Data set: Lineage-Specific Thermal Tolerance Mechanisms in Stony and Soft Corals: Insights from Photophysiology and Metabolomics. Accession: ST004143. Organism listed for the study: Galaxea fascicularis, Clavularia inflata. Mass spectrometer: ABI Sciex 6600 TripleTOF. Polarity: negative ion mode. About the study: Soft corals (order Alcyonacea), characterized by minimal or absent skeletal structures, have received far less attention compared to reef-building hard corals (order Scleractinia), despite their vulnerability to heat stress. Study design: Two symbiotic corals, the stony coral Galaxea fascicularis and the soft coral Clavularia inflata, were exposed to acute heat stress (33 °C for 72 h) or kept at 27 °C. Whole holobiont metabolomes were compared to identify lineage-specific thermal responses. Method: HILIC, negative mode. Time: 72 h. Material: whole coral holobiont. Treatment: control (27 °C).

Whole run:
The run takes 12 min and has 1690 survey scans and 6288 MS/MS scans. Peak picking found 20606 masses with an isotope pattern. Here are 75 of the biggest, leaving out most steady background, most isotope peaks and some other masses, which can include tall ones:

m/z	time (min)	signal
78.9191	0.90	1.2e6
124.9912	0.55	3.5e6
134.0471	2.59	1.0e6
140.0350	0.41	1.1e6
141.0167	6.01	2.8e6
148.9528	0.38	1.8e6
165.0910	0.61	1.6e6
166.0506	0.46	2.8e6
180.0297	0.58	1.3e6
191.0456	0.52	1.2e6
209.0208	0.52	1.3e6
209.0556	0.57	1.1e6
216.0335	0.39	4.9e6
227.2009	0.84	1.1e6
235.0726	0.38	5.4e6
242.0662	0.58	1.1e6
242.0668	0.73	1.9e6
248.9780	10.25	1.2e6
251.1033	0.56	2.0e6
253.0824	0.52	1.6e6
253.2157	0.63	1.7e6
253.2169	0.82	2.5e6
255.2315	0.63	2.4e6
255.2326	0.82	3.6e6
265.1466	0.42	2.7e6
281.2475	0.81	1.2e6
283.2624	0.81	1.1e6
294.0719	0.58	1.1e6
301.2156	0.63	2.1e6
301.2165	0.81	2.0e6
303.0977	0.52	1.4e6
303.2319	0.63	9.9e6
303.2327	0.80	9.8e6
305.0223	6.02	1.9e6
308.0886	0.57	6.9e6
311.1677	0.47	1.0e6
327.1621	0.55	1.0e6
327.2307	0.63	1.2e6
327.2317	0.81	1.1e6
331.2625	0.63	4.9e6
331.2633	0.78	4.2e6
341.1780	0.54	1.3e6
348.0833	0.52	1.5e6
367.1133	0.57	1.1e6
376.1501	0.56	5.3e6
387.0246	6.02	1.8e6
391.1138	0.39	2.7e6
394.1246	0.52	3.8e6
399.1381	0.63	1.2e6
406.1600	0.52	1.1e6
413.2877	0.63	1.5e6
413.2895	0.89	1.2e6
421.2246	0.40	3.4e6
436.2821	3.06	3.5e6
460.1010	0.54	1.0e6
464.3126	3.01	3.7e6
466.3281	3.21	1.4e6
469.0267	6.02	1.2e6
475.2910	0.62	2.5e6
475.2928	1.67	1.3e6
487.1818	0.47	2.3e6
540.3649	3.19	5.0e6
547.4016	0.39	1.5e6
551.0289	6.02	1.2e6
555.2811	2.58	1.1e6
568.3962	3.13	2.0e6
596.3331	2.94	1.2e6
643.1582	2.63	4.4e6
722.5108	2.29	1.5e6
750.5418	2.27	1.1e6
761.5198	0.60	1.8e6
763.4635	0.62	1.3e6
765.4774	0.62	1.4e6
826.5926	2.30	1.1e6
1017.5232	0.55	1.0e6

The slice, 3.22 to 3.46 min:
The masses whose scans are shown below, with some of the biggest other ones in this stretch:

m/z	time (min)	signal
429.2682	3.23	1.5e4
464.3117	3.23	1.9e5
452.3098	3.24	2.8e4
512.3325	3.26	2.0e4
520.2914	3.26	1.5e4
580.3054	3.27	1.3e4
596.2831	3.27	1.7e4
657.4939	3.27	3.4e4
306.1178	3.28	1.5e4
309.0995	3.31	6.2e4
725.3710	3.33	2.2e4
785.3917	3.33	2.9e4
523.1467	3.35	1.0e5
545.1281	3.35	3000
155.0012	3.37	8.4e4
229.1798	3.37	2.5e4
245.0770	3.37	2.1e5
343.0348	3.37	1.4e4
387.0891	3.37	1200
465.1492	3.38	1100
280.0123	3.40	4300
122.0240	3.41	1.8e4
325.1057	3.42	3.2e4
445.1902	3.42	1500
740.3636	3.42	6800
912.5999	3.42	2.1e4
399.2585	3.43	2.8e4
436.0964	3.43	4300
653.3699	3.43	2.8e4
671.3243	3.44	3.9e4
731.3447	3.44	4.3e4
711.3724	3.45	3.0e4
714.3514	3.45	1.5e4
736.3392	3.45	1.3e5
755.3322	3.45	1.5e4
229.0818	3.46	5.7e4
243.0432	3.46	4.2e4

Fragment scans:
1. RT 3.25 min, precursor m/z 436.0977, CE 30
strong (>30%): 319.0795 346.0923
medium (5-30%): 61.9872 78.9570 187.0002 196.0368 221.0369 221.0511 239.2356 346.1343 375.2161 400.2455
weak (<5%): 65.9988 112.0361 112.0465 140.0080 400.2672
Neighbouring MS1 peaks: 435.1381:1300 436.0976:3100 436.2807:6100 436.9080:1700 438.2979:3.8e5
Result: Ranked ion formulas (unconfirmed): C19H22N3O5S2- 0.12. The spectrum may be mixed.

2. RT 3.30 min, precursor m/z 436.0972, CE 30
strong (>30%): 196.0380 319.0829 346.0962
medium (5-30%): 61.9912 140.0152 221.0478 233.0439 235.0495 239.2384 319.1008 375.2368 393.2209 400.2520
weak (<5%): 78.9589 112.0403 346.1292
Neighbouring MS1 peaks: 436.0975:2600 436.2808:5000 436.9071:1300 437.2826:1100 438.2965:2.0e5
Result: Ranked ion formulas (unconfirmed): C21H23ClNO5S- 0.33. The spectrum may be mixed.

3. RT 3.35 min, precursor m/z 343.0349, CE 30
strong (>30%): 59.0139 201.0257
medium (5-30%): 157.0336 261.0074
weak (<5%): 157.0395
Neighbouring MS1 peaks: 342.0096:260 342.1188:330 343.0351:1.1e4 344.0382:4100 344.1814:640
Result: Fragments with one fitting formula: 59.0139 C2H3O2-.

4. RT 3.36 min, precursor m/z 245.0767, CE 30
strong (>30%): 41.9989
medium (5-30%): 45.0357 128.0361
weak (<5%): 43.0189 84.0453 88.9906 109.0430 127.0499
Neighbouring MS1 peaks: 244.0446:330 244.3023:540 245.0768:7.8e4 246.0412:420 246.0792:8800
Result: C9H13N2O6-; most likely C9H14N2O6 as [M-H]-. No structure assigned. Class: Carboxylic acids and derivatives.
Annotated peaks: 41.9989 CNO- | 45.0357 C2H5O- | 128.0361 C5H6NO3-
Structure candidates for C9H14N2O6 [M-H]-, most likely first: CCOC(=O)C(=O)NC(CCC(N)=O)C(=O)O (in silico), p=0.19 | other, p=0.81

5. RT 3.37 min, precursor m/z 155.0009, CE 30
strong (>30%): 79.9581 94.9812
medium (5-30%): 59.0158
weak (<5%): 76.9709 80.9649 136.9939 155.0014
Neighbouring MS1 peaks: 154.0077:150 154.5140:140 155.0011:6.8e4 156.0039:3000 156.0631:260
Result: The ion is C3H7O5S-. Class: Organic sulfonic acids and derivatives.
Annotated peaks: 94.9812 CH3O3S- (C2H4O2 lost) | 155.0014 C3H7O5S- precursor

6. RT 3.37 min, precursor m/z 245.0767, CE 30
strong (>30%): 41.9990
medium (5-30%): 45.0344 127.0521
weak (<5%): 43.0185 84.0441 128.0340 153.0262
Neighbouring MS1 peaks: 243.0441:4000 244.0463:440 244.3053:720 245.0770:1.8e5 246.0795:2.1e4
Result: C9H13N2O6-; most likely C9H14N2O6 as [M-H]-. No structure assigned. Class: Carboxylic acids and derivatives.
Annotated peaks: 41.9990 CNO- | 43.0185 C2H3O- | 45.0344 C2H5O- | 84.0441 C4H6NO- | 127.0521 C5H7N2O2- | 128.0340 C5H6NO3-
Structure candidates for C9H14N2O6 [M-H]-, most likely first: CCOC(=O)C(=O)NC(CCC(N)=O)C(=O)O (in silico), p=0.19 | other, p=0.81

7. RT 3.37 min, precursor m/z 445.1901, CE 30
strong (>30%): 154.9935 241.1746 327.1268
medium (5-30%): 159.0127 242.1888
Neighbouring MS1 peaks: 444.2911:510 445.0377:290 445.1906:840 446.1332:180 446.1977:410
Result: Ranked ion formulas (unconfirmed): C22H29N4O4S- 0.22.

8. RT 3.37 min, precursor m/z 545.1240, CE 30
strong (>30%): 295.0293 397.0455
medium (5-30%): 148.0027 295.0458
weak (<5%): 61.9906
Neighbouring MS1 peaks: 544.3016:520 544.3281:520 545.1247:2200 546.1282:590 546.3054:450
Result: Ranked ion formulas (unconfirmed): C21H25N2O15- 0.31.

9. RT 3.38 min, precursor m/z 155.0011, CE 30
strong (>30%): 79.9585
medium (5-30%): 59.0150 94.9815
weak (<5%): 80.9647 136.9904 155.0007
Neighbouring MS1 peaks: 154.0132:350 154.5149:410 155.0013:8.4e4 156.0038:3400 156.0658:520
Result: The ion is C3H7O5S-. Class: Organic sulfonic acids and derivatives.
Annotated peaks: 59.0150 C2H3O2- (CH4O3S lost) | 94.9815 CH3O3S- (C2H4O2 lost) | 155.0007 C3H7O5S- precursor

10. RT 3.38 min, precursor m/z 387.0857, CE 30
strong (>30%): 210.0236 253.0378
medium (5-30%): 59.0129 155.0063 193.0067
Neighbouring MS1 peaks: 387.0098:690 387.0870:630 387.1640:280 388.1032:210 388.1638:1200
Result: Fragments with one fitting formula: 59.0129 C2H3O2-. Ranked ion formulas (unconfirmed): C15H19N2O8S- 0.43. The spectrum may be mixed.

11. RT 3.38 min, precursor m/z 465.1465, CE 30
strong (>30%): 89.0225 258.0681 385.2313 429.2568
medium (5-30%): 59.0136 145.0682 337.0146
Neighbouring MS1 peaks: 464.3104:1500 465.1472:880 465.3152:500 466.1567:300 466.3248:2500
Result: Fragments with one fitting formula: 89.0225 C3H5O3-, 59.0136 C2H3O2-. Possible markers: 89.0225 (lactate). The spectrum may be mixed.

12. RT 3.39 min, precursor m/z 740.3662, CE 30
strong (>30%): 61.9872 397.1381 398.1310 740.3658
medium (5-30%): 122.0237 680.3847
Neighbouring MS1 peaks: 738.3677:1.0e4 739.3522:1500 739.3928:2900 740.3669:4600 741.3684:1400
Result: Ranked ion formulas (unconfirmed): C40H54NO12- 0.15.

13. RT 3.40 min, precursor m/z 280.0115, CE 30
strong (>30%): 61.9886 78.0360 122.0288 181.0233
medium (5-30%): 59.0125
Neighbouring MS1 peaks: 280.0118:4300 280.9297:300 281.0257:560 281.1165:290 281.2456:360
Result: Ranked ion formulas (unconfirmed): C8H10NO8S- 0.55. Under C8H10NO8S-: fragments: 78.0360 C5H4N-, 59.0125 C2H3O2-.

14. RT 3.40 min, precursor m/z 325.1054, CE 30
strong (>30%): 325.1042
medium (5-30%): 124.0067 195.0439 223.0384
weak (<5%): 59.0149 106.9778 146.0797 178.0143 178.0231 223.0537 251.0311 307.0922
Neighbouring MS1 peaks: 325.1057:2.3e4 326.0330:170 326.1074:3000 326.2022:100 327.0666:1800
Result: Likely CC(C)(CO)C(O)C(=O)NCCC(=O)NCCS(=O)(=O)O (C11H22N2O7S, [M-H]-). Class: Carboxylic acids and derivatives.
Annotated peaks: 124.0067 C2H6NO3S- taurine | 195.0439 C5H11N2O4S- | 223.0384 C6H11N2O5S- | 223.0537 C10H11N2O2S- | 251.0311 C7H11N2O6S- (C4H10O lost) | 325.1042 C11H21N2O7S- precursor
Structure candidates for C11H22N2O7S [M-H]-, most likely first: CC(C)(CO)C(O)C(=O)NCCC(=O)NCCS(=O)(=O)O, p=0.72 | other, p=0.28

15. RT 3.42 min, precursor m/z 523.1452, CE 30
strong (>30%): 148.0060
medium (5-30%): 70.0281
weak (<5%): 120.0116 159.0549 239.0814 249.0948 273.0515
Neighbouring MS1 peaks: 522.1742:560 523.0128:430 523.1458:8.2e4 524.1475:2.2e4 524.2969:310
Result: Fragments with one fitting formula: 70.0281 C3H4NO-. Ranked ion formulas (unconfirmed): C16H31N2O15S- 0.18.

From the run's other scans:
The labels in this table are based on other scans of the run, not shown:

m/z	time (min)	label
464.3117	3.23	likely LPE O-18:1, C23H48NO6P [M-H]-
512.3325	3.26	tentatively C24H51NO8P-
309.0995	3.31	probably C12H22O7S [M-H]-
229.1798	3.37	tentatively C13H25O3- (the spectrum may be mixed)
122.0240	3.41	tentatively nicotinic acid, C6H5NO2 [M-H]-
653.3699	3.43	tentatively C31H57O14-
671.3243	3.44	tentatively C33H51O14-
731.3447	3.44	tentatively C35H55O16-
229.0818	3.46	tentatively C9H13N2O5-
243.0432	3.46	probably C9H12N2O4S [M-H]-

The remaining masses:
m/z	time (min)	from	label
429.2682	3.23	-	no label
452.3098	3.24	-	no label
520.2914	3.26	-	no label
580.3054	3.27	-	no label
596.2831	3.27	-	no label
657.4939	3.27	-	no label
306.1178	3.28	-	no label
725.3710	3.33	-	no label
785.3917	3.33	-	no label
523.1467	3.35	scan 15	no label
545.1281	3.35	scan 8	no label
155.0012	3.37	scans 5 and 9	C3H7O5S-
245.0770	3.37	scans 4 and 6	probably C9H14N2O6 [M-H]-
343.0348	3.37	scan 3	no label
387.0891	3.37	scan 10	no label
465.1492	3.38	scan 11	no label
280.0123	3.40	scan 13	no label
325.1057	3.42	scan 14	likely CC(C)(CO)C(O)C(=O)NCCC(=O)NCCS(=O)(=O)O, C11H22N2O7S [M-H]-
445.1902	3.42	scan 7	no label
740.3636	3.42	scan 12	no label
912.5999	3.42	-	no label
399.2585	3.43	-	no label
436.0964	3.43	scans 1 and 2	no label
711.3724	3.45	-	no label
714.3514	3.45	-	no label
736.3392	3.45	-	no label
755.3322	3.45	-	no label